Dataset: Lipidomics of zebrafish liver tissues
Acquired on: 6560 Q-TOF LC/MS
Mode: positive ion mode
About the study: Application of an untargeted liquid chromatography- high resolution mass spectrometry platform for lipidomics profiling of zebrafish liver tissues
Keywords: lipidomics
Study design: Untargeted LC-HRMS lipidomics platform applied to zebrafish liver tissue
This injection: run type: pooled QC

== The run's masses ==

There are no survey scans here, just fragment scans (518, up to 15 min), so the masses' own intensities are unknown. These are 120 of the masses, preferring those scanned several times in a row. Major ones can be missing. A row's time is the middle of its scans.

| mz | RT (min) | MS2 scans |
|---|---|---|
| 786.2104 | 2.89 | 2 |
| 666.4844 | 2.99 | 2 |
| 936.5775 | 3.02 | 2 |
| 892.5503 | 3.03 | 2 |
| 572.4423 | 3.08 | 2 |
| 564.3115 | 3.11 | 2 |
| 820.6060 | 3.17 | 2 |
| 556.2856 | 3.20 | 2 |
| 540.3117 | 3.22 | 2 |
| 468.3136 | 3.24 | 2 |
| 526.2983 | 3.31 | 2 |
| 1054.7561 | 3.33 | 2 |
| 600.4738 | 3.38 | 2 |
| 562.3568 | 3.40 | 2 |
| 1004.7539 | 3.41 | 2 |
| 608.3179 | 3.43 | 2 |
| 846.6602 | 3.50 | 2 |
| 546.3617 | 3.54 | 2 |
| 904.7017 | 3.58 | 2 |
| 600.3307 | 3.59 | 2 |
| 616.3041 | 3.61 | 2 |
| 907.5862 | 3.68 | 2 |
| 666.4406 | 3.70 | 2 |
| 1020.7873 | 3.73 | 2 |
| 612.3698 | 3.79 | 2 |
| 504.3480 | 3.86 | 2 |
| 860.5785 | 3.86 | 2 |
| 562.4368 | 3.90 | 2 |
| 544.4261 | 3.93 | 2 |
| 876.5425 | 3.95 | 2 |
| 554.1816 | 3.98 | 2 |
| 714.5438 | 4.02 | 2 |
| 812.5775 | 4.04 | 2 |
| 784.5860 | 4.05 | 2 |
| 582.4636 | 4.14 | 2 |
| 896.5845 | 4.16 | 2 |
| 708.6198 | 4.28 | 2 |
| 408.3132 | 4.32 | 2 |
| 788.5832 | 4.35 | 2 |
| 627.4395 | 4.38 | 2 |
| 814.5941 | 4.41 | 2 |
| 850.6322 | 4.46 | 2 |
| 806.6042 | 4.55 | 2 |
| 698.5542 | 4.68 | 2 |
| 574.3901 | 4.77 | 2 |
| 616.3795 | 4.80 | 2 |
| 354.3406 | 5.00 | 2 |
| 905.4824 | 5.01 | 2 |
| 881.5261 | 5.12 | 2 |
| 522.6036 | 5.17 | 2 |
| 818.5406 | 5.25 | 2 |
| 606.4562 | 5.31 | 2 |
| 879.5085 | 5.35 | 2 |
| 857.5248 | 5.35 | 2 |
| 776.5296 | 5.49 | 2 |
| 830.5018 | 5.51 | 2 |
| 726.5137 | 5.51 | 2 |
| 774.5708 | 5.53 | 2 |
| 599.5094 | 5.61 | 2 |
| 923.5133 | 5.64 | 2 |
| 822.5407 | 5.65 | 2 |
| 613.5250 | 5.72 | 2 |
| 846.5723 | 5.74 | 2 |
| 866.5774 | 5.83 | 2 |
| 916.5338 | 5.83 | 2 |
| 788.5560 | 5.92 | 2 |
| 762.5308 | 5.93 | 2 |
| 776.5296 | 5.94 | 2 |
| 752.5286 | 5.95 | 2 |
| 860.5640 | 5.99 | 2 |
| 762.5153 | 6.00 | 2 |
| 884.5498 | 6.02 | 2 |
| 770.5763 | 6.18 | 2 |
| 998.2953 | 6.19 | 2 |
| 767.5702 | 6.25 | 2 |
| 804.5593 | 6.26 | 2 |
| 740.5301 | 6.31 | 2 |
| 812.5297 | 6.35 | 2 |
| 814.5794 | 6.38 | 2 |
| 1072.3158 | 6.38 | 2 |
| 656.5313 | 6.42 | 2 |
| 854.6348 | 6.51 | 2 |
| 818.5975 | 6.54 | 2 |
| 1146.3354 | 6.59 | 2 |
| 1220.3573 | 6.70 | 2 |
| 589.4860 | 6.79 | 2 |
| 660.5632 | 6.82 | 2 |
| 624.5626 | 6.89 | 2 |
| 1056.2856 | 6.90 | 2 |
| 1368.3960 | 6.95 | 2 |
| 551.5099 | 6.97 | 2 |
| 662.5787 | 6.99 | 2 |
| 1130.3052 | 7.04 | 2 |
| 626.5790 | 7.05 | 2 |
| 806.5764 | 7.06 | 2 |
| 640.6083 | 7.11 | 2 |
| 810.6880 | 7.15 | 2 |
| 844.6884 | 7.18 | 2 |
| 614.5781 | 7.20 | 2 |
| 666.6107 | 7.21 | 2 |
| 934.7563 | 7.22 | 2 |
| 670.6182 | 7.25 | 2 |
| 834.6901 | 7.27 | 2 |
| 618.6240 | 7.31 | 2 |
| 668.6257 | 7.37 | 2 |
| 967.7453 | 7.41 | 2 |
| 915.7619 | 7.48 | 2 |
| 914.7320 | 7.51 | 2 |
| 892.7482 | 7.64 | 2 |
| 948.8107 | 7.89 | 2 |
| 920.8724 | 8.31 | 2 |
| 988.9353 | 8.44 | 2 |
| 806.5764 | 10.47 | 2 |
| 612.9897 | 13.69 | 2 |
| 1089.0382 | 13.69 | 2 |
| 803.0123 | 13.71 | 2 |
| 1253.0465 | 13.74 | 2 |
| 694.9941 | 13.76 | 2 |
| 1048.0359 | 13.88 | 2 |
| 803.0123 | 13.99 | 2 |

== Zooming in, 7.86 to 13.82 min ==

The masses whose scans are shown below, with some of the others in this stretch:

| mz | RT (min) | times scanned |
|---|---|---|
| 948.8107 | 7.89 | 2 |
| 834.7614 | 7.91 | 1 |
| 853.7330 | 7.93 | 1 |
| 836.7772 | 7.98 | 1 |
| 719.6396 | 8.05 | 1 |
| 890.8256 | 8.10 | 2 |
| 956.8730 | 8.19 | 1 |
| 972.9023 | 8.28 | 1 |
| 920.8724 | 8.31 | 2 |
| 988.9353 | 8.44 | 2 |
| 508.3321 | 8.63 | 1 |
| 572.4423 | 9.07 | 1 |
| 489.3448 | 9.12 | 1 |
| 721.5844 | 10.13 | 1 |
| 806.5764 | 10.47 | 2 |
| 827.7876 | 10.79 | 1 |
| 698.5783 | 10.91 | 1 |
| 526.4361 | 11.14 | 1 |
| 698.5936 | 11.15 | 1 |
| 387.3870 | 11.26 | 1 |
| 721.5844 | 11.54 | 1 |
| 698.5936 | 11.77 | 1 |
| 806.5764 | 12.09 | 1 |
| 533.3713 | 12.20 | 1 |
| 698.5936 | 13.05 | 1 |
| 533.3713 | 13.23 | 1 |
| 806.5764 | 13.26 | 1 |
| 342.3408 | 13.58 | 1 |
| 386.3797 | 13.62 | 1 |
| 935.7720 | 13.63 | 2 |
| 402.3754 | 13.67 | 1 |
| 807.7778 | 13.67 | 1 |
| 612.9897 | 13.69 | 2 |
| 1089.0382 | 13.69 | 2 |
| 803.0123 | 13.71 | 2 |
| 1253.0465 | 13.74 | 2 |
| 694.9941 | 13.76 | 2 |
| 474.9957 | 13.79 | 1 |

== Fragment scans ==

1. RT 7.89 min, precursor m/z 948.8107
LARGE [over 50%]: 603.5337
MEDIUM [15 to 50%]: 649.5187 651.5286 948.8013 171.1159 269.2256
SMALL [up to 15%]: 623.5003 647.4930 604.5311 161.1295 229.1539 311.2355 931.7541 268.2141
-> [M+NH4]+ of TG 58:8, C61H102O6 (rule-based lipid annotation).
Fragment ions:
  m/z 171.1159 C13H15+
  m/z 269.2256 C20H29+
  m/z 311.2355 C22H31O+
  m/z 603.5337 C39H71O4+
  m/z 604.5311 C38H70NO4+
  m/z 623.5003 C41H67O4+
  m/z 647.4930 C42H65NO4+•
  m/z 649.5187 C43H69O4+
  m/z 948.8013 C61H106NO6+ (precursor)

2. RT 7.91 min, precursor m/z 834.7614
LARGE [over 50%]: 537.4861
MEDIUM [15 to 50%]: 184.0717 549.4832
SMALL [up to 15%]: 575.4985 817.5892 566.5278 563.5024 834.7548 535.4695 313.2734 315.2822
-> Best ion formula, uncertain: C52H100NO6+.
Fragment ions:
  m/z 313.2734 C19H37O3+
  m/z 535.4695 C34H63O4+
  m/z 537.4861 C34H65O4+
  m/z 563.5024 C36H67O4+
  m/z 834.7548 C52H100NO6+ (precursor)

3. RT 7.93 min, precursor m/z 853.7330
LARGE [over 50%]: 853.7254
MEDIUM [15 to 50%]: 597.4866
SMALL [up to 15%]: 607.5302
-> Best ion formula, uncertain: C55H97O6+. This ion alone may not settle the call. Estimated probability 0.58.
Fragment ions:
  m/z 597.4866 C39H65O4+
  m/z 607.5302 C38H71O5+
  m/z 853.7254 C55H97O6+ (precursor)

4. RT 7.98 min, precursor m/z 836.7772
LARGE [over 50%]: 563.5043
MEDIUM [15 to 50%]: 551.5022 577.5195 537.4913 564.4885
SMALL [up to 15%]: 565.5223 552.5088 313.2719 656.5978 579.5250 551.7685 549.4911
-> triacylglycerol; TG 49:1; C52H98O6; [M+NH4]+.
Fragment ions:
  m/z 313.2719 C19H37O3+
  m/z 551.5022 C35H67O4+
  m/z 563.5043 C36H67O4+
  m/z 577.5195 C37H69O4+

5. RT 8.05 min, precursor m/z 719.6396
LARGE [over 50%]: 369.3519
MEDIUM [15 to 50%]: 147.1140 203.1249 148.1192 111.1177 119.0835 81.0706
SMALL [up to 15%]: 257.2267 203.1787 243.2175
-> Best ion formula, uncertain: C49H83O3+. Estimated probability 0.68.
Possible structures for C49H82O3 [M+H]+ (probability):
  CCCCCc1oc(CCCCCCCCCCC(=O)OC2CCC3(C)C(=CCC4C3CCC3(C)C(C(C)CCCC(C)C)CCC43)C2)c(C)c1C, p=0.11
  CCCc1oc(CCCCCCCCCCCCC(=O)OC2CCC3(C)C(=CCC4C3CCC3(C)C(C(C)CCCC(C)C)CCC43)C2)c(C)c1C, p=0.03
  other, p=0.86
Fragment ions:
  m/z 81.0706 C6H9+
  m/z 111.1177 C8H15+
  m/z 203.1787 C15H23+
  m/z 257.2267 C19H29+
  m/z 369.3519 C27H45+

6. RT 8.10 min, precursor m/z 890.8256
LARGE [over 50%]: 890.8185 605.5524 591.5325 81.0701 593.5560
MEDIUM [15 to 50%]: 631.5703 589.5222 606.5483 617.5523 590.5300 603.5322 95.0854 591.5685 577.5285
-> The ion is C56H108NO6+. Estimated probability 1.00. Likely class: Glycerolipids.
Fragment ions:
  m/z 81.0701 C6H9+
  m/z 95.0854 C7H11+
  m/z 589.5222 C38H69O4+
  m/z 590.5300 C38H70O4+•
  m/z 591.5325 C38H71O4+
  m/z 591.5685 C39H75O3+
  m/z 603.5322 C39H71O4+
  m/z 605.5524 C39H73O4+
  m/z 606.5483 C38H72NO4+
  m/z 617.5523 C40H73O4+
  m/z 890.8185 C56H108NO6+ (precursor)

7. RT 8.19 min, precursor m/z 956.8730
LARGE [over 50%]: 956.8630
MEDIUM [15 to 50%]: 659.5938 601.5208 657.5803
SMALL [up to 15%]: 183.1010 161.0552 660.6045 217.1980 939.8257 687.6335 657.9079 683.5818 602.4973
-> Lipid: TG 58:4 (C61H110O6, [M+NH4]+).
Fragment ions:
  m/z 183.1010 C10H15O3+
  m/z 601.5208 C39H69O4+
  m/z 657.5803 C43H77O4+
  m/z 659.5938 C43H79O4+
  m/z 660.6045 C43H80O4+•
  m/z 683.5818 C44H77NO4+•
  m/z 956.8630 C61H114NO6+ (precursor)

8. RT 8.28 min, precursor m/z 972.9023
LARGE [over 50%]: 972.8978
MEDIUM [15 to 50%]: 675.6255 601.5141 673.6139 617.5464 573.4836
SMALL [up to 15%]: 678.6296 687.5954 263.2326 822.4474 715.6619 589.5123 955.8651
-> Level 3: TG 59:3 | C62H114O6 | [M+NH4]+.
Fragment ions:
  m/z 573.4836 C37H65O4+
  m/z 617.5464 C40H73O4+
  m/z 673.6139 C44H81O4+
  m/z 675.6255 C44H83O4+
  m/z 687.5954 C44H79O5+
  m/z 715.6619 C47H87O4+
  m/z 955.8651 C62H115O6+ (NH3 lost)
  m/z 972.8978 C62H118NO6+ (precursor)

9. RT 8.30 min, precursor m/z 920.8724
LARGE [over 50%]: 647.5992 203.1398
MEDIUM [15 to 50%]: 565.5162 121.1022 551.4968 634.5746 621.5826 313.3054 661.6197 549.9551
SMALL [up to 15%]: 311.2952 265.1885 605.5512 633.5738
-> The ion is C58H114NO6+. Estimated probability 1.00. Likely class: Glycerolipids.
Fragment ions:
  m/z 311.2952 C20H39O2+
  m/z 565.5162 C36H69O4+
  m/z 605.5512 C39H73O4+
  m/z 621.5826 C40H77O4+
  m/z 634.5746 C40H76NO4+
  m/z 647.5992 C42H79O4+

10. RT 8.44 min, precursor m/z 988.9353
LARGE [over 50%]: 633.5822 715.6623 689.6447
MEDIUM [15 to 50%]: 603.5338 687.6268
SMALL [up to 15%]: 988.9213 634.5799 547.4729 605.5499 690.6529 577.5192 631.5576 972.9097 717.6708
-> Level 3: TG 60:2 | C63H118O6 | [M+NH4]+.
Fragment ions:
  m/z 547.4729 C35H63O4+
  m/z 577.5192 C37H69O4+
  m/z 603.5338 C39H71O4+
  m/z 605.5499 C39H73O4+
  m/z 633.5822 C41H77O4+
  m/z 634.5799 C40H76NO4+
  m/z 687.6268 C45H83O4+
  m/z 689.6447 C45H85O4+
  m/z 715.6623 C47H87O4+
  m/z 717.6708 C47H89O4+
  m/z 988.9213 C63H122NO6+ (precursor)

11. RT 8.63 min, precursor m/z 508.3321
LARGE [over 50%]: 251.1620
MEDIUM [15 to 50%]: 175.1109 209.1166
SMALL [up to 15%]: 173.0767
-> The ion is C28H46NO7+. This scan alone may not settle the call.

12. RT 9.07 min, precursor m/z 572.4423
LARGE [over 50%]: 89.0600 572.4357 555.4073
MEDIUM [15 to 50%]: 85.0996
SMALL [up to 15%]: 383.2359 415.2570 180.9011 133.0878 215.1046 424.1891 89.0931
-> Tentatively CCCCCCCCCCOCCOCCOCCOCCOCCOCCOCCOCCOCCO or a related isomer (C28H58O10, [M+NH4]+). Estimated probability 0.60. Likely class: Organooxygen compounds.
Fragment ions:
  m/z 89.0600 C4H9O2+
  m/z 555.4073 C28H59O10+ (NH3 lost)
  m/z 572.4357 C28H62NO10+ (precursor)

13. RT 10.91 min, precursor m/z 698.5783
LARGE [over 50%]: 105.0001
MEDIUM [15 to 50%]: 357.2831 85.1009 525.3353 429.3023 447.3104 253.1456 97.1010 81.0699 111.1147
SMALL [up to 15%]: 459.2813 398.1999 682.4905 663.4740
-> By mass alone: 97.1010 C7H13+, 85.1009 C6H13+, 81.0699 C6H9+. Formula: undetermined. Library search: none.

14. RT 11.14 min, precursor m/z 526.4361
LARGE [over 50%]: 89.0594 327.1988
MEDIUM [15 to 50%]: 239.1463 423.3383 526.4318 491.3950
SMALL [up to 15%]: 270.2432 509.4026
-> Ion C27H60NO8+, likely [M+NH4]+ of C27H56O8; structure open. Estimated probability 0.79. Likely class: Organooxygen compounds. This scan alone may not settle the call.
Fragment ions:
  m/z 270.2432 C16H32NO2+
  m/z 327.1988 C14H31O8+
  m/z 491.3950 C27H55O7+ (H2O + NH3 lost)
  m/z 509.4026 C27H57O8+ (NH3 lost)
  m/z 526.4318 C27H60NO8+ (precursor)

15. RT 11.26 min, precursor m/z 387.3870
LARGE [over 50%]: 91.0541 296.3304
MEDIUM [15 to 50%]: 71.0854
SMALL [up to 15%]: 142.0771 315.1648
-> By mass alone: 91.0541 C7H7+, 71.0854 C5H11+. Often a marker: 91.0541 (benzyl or tropylium); isomers are possible. Formula: undetermined. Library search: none.

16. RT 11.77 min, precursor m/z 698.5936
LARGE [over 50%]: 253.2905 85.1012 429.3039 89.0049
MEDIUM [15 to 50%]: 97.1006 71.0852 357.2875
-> Best ion formula, uncertain: C48H76NO2+. Estimated probability 0.71.
Fragment ions:
  m/z 71.0852 C5H11+
  m/z 85.1012 C6H13+
  m/z 97.1006 C7H13+
  m/z 429.3039 C30H39NO+•

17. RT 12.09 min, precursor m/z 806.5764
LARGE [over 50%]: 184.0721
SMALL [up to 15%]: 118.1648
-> Ion C46H81NO8P+, likely [M+H]+ of C46H80NO8P; structure open. Estimated probability 0.84. Likely class: Glycerophospholipids. This scan alone may not settle the call.
Fragment ions:
  m/z 184.0721 C5H15NO4P+

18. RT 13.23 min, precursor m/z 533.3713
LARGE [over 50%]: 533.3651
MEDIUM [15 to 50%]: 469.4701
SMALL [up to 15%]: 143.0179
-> Best ion formula, uncertain: C26H54NaO9+. This ion alone may not settle the call.

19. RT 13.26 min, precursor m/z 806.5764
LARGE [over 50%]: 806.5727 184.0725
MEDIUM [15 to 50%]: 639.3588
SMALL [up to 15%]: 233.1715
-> Ion C46H81NO8P+, likely [M+H]+ of C46H80NO8P; structure open. Estimated probability 0.81. Likely class: Glycerophospholipids.
Fragment ions:
  m/z 184.0725 C5H15NO4P+
  m/z 806.5727 C46H81NO8P+ (precursor)

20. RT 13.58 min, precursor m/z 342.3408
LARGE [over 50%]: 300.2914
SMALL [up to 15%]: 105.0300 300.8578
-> Best ion formula, uncertain: C21H44NO2+. This scan alone may not settle the call.

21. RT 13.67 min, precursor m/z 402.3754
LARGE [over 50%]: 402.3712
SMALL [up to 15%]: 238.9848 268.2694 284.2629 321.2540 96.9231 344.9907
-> Best ion formula, uncertain: C27H48NO+. This scan alone may not settle the call.

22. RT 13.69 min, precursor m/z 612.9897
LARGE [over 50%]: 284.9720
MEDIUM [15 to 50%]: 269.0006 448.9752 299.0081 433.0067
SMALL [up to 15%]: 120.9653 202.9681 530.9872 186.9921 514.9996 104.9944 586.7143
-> Reads as inorganic or metal-containing ion. Estimated probability 0.80.

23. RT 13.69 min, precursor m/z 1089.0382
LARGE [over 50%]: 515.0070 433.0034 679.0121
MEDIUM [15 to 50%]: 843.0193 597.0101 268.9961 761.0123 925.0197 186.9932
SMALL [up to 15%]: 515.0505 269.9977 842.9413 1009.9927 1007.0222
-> Reads as salt cluster ion (C26H39O26Na14+). This scan alone may not settle the call. Estimated probability 0.89.

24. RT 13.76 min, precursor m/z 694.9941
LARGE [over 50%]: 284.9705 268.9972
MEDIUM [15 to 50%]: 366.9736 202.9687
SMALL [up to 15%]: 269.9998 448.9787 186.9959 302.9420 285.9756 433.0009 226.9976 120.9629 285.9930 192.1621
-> Reads as inorganic or metal-containing ion. Estimated probability 0.80.

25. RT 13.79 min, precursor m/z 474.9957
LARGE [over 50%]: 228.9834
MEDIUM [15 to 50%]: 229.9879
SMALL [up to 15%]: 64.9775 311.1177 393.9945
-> Reads as inorganic or metal-containing ion. Estimated probability 0.80.

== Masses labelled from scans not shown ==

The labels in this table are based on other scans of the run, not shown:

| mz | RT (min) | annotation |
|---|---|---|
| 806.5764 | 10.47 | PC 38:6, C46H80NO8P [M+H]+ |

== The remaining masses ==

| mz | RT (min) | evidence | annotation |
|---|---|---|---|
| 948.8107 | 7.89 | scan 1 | TG 58:8, C61H102O6 [M+NH4]+ |
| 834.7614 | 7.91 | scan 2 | tentatively C52H100NO6+ |
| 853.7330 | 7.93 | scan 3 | tentatively C55H97O6+ |
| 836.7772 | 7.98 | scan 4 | TG 49:1, C52H98O6 [M+NH4]+ |
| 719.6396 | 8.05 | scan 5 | tentatively C49H83O3+ |
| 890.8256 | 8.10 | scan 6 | C56H108NO6+ |
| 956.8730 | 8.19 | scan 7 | TG 58:4, C61H110O6 [M+NH4]+ |
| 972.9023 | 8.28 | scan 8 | TG 59:3, C62H114O6 [M+NH4]+ |
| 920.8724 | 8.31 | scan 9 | C58H114NO6+ |
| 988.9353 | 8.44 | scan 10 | TG 60:2, C63H118O6 [M+NH4]+ |
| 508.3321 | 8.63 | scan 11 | probably C28H46NO7+ |
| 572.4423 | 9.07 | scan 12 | tentatively CCCCCCCCCCOCCOCCOCCOCCOCCOCCOCCOCCOCCO or an isomer, C28H58O10 [M+NH4]+, usually a lab contaminant |
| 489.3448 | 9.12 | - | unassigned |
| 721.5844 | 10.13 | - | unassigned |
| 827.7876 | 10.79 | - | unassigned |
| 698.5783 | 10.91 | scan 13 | unassigned |
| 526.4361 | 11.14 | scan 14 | probably C27H56O8 [M+NH4]+ |
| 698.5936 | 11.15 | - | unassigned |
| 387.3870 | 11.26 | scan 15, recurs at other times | unassigned (perhaps background, or a peak's tail) |
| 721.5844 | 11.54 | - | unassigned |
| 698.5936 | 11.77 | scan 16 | tentatively C48H76NO2+ |
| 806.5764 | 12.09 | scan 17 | probably C46H80NO8P [M+H]+ |
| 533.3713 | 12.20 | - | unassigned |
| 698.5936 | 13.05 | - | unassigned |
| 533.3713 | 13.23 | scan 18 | tentatively C26H54NaO9+ |
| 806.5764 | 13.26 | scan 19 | probably C46H80NO8P [M+H]+ |
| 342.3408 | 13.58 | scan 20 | tentatively C21H44NO2+ |
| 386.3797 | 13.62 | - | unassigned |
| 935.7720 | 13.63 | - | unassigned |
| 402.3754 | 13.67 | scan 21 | tentatively C27H48NO+ |
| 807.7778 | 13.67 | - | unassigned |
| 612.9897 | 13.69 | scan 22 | probably an inorganic or metal-containing ion |
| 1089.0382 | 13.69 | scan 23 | probably a salt cluster ion |
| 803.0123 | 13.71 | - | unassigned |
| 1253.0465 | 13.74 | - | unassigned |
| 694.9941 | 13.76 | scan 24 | probably an inorganic or metal-containing ion |
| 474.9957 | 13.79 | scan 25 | probably an inorganic or metal-containing ion |